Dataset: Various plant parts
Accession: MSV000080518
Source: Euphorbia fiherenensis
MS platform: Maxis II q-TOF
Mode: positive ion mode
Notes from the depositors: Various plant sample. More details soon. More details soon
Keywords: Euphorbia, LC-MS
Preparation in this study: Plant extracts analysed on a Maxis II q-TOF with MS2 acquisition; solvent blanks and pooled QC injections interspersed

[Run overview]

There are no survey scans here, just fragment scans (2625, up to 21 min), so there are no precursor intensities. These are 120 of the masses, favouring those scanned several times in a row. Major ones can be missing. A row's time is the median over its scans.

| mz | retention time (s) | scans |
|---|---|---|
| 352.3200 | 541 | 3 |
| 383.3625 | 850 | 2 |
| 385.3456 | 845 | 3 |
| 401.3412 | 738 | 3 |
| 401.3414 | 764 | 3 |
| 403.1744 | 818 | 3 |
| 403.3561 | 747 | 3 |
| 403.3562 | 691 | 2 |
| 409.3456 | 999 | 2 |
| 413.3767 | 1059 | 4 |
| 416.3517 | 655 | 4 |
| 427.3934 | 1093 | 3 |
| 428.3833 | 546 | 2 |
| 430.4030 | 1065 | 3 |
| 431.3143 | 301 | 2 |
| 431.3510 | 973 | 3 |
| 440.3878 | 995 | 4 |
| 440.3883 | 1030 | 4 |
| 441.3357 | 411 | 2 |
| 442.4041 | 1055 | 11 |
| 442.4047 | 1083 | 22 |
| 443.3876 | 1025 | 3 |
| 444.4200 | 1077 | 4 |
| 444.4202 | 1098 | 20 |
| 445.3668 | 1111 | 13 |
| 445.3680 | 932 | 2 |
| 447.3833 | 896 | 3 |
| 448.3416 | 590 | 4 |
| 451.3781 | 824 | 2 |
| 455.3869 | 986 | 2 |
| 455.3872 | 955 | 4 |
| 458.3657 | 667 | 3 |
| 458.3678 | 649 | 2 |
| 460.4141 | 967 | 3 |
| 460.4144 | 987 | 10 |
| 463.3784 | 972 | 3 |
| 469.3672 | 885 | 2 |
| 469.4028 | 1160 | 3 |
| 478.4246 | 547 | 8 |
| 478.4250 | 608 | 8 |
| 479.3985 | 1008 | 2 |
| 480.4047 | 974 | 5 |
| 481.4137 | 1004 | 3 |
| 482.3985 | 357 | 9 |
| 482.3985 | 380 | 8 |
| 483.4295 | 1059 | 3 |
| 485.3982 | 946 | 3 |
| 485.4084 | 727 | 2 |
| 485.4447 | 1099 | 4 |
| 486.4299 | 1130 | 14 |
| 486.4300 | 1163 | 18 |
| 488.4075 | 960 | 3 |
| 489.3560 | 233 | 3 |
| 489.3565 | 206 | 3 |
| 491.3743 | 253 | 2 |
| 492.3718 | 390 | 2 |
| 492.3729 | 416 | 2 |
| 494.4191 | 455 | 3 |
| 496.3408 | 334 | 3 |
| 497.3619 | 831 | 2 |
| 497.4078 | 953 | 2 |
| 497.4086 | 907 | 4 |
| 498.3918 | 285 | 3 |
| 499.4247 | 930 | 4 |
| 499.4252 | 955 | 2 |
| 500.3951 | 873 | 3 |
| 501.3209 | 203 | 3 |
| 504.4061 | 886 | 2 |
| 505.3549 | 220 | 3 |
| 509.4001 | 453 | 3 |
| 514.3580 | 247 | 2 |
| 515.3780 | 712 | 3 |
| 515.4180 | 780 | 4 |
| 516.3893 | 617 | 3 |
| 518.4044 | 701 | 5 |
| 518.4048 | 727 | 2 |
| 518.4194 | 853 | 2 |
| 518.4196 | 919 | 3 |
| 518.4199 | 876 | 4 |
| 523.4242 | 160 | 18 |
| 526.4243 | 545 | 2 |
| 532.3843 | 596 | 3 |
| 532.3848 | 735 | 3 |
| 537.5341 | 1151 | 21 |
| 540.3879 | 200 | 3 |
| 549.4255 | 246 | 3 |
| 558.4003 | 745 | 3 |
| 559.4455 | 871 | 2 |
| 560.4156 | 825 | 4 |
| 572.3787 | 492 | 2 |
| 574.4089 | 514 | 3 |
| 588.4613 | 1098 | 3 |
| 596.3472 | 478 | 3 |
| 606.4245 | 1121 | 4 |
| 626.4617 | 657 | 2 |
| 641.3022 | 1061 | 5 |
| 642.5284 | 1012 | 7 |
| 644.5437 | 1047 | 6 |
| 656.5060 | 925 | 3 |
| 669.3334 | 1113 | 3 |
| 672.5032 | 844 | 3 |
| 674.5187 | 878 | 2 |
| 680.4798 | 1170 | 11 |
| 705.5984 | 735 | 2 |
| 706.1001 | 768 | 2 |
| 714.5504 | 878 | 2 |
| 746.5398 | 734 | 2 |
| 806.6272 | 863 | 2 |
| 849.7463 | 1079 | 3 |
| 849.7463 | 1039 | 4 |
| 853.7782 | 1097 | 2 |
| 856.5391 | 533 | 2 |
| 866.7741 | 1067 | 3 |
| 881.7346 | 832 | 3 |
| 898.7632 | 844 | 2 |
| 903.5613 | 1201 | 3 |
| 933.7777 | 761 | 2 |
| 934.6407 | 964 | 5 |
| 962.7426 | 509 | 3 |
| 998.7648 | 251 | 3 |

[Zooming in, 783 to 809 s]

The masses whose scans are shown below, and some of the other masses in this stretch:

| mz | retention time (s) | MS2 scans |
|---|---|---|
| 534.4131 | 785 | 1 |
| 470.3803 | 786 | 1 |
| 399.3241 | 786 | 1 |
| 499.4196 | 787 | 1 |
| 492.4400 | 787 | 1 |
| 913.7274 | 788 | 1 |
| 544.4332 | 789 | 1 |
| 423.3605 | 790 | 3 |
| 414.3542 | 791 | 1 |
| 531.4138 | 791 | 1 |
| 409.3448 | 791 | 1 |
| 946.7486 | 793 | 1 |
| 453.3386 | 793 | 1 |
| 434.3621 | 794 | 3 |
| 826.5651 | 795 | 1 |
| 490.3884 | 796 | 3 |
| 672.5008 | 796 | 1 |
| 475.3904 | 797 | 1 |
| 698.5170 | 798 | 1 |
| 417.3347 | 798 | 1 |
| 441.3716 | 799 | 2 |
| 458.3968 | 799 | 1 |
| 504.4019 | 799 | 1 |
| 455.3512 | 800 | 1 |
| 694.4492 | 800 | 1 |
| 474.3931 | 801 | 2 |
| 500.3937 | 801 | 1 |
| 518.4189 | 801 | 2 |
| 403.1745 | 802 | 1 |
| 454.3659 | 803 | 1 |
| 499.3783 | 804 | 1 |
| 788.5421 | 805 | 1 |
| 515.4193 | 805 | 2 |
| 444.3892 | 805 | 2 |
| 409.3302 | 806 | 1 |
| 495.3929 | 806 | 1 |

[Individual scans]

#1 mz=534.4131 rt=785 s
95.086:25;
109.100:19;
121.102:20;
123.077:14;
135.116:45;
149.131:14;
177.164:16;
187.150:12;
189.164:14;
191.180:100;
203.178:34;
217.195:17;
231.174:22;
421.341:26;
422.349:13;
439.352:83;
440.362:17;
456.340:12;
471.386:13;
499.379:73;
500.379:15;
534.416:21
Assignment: C32H56NO5+; most likely C32H52O5 as [M+NH4]+. No structure assigned.
Annotated peaks: 95.086 = C7H11+ | 109.100 = C8H13+ | 187.150 = C14H19+ | 217.195 = C16H25+ | 231.174 = C16H23O+ | 421.341 = C30H45O+ | 439.352 = C30H47O2+ | 471.386 = C31H51O3+ loss of CH5NO2 | 499.379 = C32H51O4+ loss of H2O + NH3 | 534.416 = C32H56NO5+ (precursor)

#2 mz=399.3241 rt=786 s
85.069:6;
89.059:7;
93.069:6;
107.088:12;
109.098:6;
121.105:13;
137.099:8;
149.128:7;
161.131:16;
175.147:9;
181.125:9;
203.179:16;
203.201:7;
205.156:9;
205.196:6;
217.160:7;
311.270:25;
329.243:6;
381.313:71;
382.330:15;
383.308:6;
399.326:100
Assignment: Tentative composition C27H43O2+.
Structure candidates for C27H44O3 [M+H-H2O]+, most likely first: 0.23 Tacalcitol, C=C1C(=CC=C2CCCC3(C)C2CCC3C(C)CCC(O)C(C)C)CC(O)CC1O | 0.77 none of these
Annotated peaks: 93.069 = C7H9+ | 175.147 = C13H19+ | 203.201 = C12H27O2+ loss of C15H16 | 205.156 = C14H21O+ loss of C13H22O | 205.196 = C15H25+ loss of C12H18O2 | 217.160 = C15H21O+ loss of C12H22O | 311.270 = C23H35+ loss of C4H8O2 | 329.243 = C22H33O2+ loss of C5H10 | 381.313 = C27H41O+ loss of H2O | 399.326 = C27H43O2+ (precursor)

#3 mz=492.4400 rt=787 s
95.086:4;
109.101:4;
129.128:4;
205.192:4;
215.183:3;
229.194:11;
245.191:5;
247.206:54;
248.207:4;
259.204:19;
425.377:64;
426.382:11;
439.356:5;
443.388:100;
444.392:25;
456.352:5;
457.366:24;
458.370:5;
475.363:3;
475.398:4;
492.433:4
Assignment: C31H58NO3+; most likely C31H54O3 as [M+NH4]+. No structure assigned.
Annotated peaks: 109.101 = C8H13+ | 229.194 = C17H25+ | 245.191 = C17H25O+ | 247.206 = C17H27O+ | 259.204 = C18H27O+ | 425.377 = C30H49O+ | 443.388 = C30H51O2+

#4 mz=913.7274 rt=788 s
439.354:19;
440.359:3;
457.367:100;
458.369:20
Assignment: Ion formula C60H97O6+; adduct and structure open. Likely class: Prenol lipids.
Annotated peaks: 439.354 = C30H47O2+ | 457.367 = C30H49O3+

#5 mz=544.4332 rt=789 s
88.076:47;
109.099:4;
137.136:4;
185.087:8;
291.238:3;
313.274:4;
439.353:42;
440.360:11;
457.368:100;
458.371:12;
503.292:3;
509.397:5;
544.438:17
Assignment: By mass alone: 88.076 C4H10NO+. Candidate ion formulas, none certain: C29H58N3O6+, score 0.12. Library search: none.

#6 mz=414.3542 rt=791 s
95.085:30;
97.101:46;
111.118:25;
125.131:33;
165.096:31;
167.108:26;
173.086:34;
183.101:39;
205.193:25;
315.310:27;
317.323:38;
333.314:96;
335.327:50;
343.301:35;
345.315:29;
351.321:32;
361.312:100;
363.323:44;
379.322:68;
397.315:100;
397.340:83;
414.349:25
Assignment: By mass alone: 125.131 C9H17+, 111.118 C8H15+, 97.101 C7H13+. Candidate ion formulas, none certain: C24H48NO4+, score 0.32. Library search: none.

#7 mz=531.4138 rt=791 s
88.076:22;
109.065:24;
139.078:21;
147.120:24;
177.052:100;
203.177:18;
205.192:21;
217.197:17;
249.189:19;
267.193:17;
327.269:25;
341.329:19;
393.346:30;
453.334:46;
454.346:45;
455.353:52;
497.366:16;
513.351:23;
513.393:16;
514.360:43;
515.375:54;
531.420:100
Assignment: Tentative composition C32H55N2O4+. Another ion of the same compound would help confirm this.
Annotated peaks: 88.076 = C4H10NO+ | 109.065 = C7H9O+ | 177.052 = C10H9O3+ | 205.192 = C10H25N2O2+ | 217.197 = C16H25+ | 267.193 = C16H27O3+ | 327.269 = C23H35O+ | 393.346 = C24H45N2O2+ loss of C8H10O2 | 453.334 = C30H45O3+ | 455.353 = C30H47O3+ loss of C2H8N2O | 531.420 = C32H55N2O4+ (precursor)

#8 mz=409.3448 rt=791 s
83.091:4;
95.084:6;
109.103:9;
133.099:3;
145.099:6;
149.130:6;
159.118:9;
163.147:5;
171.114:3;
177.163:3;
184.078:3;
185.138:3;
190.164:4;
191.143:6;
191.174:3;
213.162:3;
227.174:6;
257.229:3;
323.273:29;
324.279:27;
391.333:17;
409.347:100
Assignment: Tentative composition C29H45O+.
Annotated peaks: 95.084 = C7H11+ | 133.099 = C10H13+ | 159.118 = C12H15+ | 191.143 = C13H19O+ | 213.162 = C16H21+ loss of C13H24O | 323.273 = C24H35+ loss of C5H10O | 391.333 = C29H43+ loss of H2O | 409.347 = C29H45O+ (precursor)

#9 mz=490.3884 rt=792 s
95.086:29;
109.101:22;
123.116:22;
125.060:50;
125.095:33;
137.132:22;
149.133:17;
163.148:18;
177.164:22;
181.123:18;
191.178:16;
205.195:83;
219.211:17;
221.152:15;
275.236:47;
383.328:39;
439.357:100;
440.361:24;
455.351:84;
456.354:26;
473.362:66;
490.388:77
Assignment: Tentative composition C30H52NO4+.
Annotated peaks: 95.086 = C7H11+ | 109.101 = C8H13+ | 125.060 = C7H9O2+ | 125.095 = C8H13O+ | 137.132 = C10H17+ | 181.123 = C11H17O2+ | 205.195 = C15H25+ | 219.211 = C16H27+ | 221.152 = C14H21O2+ | 275.236 = C19H31O+ | 383.328 = C27H43O+ loss of C3H9NO3 | 455.351 = C30H47O3+ loss of H2O + NH3 | 473.362 = C30H49O4+ loss of NH3 | 490.388 = C30H52NO4+ (precursor)

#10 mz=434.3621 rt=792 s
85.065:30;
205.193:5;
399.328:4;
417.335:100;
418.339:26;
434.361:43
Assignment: Tentative composition C27H48NO3+.
Annotated peaks: 85.065 = C5H9O+ | 205.193 = C15H25+ | 417.335 = C27H45O3+ loss of NH3 | 434.361 = C27H48NO3+ (precursor)

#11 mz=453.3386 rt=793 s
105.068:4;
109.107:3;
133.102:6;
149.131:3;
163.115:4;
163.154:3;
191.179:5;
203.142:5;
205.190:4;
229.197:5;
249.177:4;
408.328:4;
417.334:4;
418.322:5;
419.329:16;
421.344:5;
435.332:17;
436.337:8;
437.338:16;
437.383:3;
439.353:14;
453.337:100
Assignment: Tentative composition C30H45O3+.

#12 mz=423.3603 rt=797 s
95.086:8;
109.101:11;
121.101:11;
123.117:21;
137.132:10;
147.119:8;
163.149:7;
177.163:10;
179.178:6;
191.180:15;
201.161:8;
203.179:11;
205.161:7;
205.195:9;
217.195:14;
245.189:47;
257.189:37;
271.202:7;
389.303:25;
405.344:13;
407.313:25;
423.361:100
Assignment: Ion formula C30H47O+; adduct and structure open.
Annotated peaks: 95.086 = C7H11+ | 109.101 = C8H13+ | 137.132 = C10H17+ | 179.178 = C13H23+ | 205.161 = C14H21O+ | 205.195 = C15H25+ | 217.195 = C16H25+ | 245.189 = C17H25O+ loss of C13H22 | 257.189 = C18H25O+ loss of C12H22 | 271.202 = C19H27O+ loss of C11H20 | 423.361 = C30H47O+ (precursor)

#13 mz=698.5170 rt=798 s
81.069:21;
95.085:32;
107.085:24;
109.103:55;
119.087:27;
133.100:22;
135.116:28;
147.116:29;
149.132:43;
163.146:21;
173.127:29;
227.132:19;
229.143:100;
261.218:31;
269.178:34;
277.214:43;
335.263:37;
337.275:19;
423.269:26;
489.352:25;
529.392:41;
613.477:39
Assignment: By mass alone: 109.103 C8H13+. No confident formula. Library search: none.

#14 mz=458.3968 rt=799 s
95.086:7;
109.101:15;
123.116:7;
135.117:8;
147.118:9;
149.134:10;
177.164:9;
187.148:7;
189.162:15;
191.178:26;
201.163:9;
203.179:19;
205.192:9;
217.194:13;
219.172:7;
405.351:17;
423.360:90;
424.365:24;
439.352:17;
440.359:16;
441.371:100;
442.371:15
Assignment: Ion formula C30H52NO2+; adduct and structure open.
Annotated peaks: 95.086 = C7H11+ | 109.101 = C8H13+ | 147.118 = C11H15+ | 187.148 = C14H19+ | 201.163 = C15H21+ | 217.194 = C16H25+ | 219.172 = C15H23O+ | 405.351 = C30H45+ loss of 2 H2O + NH3 | 423.360 = C30H47O+ loss of H2O + NH3 | 441.371 = C30H49O2+ loss of NH3

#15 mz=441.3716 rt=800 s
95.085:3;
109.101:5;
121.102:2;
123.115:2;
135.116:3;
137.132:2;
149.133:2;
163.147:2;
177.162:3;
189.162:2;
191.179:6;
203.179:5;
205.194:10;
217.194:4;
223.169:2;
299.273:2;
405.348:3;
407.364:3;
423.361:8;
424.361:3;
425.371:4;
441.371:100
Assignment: Ion formula C30H49O2+; adduct and structure open.
Annotated peaks: 95.085 = C7H11+ | 109.101 = C8H13+ | 137.132 = C10H17+ | 205.194 = C15H25+ | 217.194 = C16H25+ | 223.169 = C14H23O2+ | 299.273 = C22H35+ loss of C8H14O2 | 405.348 = C30H45+ loss of 2 H2O | 423.361 = C30H47O+ loss of H2O | 441.371 = C30H49O2+ (precursor)

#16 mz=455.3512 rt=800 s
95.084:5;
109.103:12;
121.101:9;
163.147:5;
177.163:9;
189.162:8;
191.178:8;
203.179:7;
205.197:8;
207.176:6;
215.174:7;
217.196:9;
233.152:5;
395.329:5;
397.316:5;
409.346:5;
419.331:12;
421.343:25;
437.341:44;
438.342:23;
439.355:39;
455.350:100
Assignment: C30H47O3+; most likely C30H46O3 as [M+H]+. No structure assigned.
Annotated peaks: 95.084 = C7H11+ | 109.103 = C8H13+ | 205.197 = C15H25+ | 207.176 = C14H23O+ | 217.196 = C16H25+ | 233.152 = C15H21O2+ | 395.329 = C28H43O+ loss of C2H4O2 | 409.346 = C29H45O+ loss of CH2O2 | 419.331 = C30H43O+ loss of 2 H2O | 437.341 = C30H45O2+ loss of H2O | 455.350 = C30H47O3+ (precursor)

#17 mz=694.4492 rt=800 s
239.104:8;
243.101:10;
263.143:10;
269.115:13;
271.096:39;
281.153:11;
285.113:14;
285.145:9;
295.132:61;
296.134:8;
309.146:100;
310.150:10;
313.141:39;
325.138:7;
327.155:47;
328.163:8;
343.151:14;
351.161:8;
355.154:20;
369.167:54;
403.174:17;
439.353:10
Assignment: Candidate ion formulas, none certain: C38H64NO10+, score 0.18; C45H60NO5+, score 0.10. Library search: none.

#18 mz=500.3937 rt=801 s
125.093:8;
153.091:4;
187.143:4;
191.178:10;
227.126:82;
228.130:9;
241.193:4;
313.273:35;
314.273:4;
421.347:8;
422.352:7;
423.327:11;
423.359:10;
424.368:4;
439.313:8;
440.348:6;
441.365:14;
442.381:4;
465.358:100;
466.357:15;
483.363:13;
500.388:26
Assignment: C28H54NO6+; most likely C28H50O6 as [M+NH4]+. No structure assigned. Likely class: Glycerolipids.
Annotated peaks: 153.091 = C9H13O2+ | 227.126 = C12H19O4+ | 241.193 = C18H25+ | 313.273 = C19H37O3+ loss of C9H17NO3 | 421.347 = C23H49O6+ loss of C5H5N | 422.352 = C22H48NO6+ loss of C6H6 | 465.358 = C28H49O5+ loss of H2O + NH3 | 466.357 = C27H48NO5+ | 483.363 = C28H51O6+ loss of NH3 | 500.388 = C28H54NO6+ (precursor)

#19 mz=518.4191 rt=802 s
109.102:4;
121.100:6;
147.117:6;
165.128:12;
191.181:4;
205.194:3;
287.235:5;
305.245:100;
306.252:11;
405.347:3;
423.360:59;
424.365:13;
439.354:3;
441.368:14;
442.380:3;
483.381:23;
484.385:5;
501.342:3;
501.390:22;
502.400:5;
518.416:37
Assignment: C32H56NO4+; most likely C32H52O4 as [M+NH4]+. No structure assigned. A better scan would help confirm this.
Annotated peaks: 109.102 = C8H13+ | 147.117 = C11H15+ | 165.128 = C11H17O+ | 287.235 = C20H31O+ | 305.245 = C20H33O2+ | 423.360 = C30H47O+ | 441.368 = C30H49O2+ loss of C2H7NO2 | 483.381 = C32H51O3+ loss of H2O + NH3 | 501.390 = C32H53O4+ loss of NH3 | 518.416 = C32H56NO4+ (precursor)

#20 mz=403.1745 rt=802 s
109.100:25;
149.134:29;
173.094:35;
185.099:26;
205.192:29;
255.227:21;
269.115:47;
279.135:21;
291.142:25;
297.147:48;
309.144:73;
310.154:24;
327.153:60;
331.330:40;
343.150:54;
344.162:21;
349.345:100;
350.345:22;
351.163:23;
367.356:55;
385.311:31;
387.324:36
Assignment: Tentative composition C22H27O7+. Some main peaks are unassigned, so the spectrum may be mixed.

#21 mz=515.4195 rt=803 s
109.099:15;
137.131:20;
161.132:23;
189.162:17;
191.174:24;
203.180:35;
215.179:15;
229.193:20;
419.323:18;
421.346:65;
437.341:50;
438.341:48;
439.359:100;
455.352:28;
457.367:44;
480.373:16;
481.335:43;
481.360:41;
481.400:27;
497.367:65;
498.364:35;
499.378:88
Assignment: Ion formula C32H55N2O3+; adduct and structure open. Another ion of the same compound would help confirm this.
Annotated peaks: 109.099 = C8H13+ | 137.131 = C10H17+ | 215.179 = C16H23+ | 419.323 = C25H43N2O3+ loss of C7H12 | 437.341 = C30H45O2+ | 439.359 = C30H47O2+ loss of C2H8N2O | 455.352 = C30H47O3+ loss of C2H8N2 | 457.367 = C30H49O3+ loss of C2H6N2

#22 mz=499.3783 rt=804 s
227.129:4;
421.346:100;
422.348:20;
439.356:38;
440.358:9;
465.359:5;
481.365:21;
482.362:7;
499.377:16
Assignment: Ion formula C32H51O4+; adduct and structure open.
Annotated peaks: 421.346 = C30H45O+ loss of C2H6O3 | 439.356 = C30H47O2+ loss of C2H4O2 | 481.365 = C32H49O3+ loss of H2O | 499.377 = C32H51O4+ (precursor)

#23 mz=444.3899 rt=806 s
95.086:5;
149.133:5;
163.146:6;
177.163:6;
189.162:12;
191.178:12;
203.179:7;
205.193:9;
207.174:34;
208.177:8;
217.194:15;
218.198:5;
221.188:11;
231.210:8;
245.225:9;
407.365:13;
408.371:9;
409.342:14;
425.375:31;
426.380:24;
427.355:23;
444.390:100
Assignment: C30H51O2+; most likely C30H50O2 as [M+H]+. No structure assigned. What was isolated is the M+1 isotope of that ion.

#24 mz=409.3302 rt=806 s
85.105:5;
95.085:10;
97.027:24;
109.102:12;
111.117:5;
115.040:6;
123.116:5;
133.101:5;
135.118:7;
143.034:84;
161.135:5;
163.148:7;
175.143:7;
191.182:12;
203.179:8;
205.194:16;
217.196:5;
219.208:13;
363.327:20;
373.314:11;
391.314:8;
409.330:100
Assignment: Tentative composition C25H45O4+.
Annotated peaks: 95.085 = C7H11+ | 97.027 = C5H5O2+ | 109.102 = C8H13+ | 111.117 = C8H15+ | 115.040 = C5H7O3+ | 133.101 = C10H13+ | 143.034 = C6H7O4+ | 205.194 = C15H25+ | 217.196 = C16H25+ loss of C9H20O4 | 219.208 = C16H27+ loss of C9H18O4 | 363.327 = C24H43O2+ loss of CH2O2 | 409.330 = C25H45O4+ (precursor)

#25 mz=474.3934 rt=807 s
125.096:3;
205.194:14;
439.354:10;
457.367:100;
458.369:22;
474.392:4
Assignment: C30H52NO3+; most likely C30H48O3 as [M+NH4]+. No structure assigned.
Annotated peaks: 205.194 = C15H25+ | 439.354 = C30H47O2+ loss of H2O + NH3 | 457.367 = C30H49O3+ loss of NH3 | 474.392 = C30H52NO3+ (precursor)

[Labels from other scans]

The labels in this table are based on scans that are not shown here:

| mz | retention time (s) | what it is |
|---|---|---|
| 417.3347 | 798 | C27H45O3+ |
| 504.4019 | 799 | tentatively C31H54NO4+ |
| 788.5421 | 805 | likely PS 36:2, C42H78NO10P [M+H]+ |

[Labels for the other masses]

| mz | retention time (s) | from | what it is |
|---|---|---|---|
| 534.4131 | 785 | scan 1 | probably C32H52O5 [M+NH4]+ |
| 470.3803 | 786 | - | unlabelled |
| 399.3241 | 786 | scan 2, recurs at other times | tentatively C27H43O2+ (perhaps background, or a peak's tail) |
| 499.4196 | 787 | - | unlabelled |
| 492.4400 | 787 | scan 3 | probably C31H54O3 [M+NH4]+ |
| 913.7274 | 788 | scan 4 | C60H97O6+ |
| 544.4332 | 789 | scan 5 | unlabelled |
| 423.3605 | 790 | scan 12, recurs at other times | C30H47O+ (perhaps background, or a peak's tail) |
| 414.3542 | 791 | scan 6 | unlabelled |
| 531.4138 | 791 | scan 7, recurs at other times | tentatively C32H55N2O4+ (perhaps background, or a peak's tail) |
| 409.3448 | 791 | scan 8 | tentatively C29H45O+ |
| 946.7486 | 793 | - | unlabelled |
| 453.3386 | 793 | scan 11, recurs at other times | tentatively C30H45O3+ (perhaps background, or a peak's tail) |
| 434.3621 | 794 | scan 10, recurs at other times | tentatively C27H48NO3+ (perhaps background, or a peak's tail) |
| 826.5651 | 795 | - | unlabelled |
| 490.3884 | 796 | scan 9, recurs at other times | tentatively C30H52NO4+ (perhaps background, or a peak's tail) |
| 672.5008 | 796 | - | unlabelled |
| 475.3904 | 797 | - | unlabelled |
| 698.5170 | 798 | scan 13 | unlabelled |
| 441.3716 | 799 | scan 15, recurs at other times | C30H49O2+ (perhaps background, or a peak's tail) |
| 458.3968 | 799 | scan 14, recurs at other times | C30H52NO2+ (perhaps background, or a peak's tail) |
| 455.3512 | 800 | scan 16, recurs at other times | probably C30H46O3 [M+H]+ (perhaps background, or a peak's tail) |
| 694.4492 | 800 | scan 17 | unlabelled |
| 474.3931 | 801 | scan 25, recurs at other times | probably C30H48O3 [M+NH4]+ (perhaps background, or a peak's tail) |
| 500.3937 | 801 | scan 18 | probably C28H50O6 [M+NH4]+ |
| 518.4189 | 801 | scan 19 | probably C32H52O4 [M+NH4]+ |
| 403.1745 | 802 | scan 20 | tentatively C22H27O7+ (the spectrum may be mixed) |
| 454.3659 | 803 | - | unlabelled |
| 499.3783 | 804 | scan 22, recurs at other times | C32H51O4+ (perhaps background, or a peak's tail) |
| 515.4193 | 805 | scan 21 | probably C32H55N2O3+ |
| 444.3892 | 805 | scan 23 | perhaps an isotope peak of C30H51O2+ |
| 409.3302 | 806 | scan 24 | tentatively C25H45O4+ |
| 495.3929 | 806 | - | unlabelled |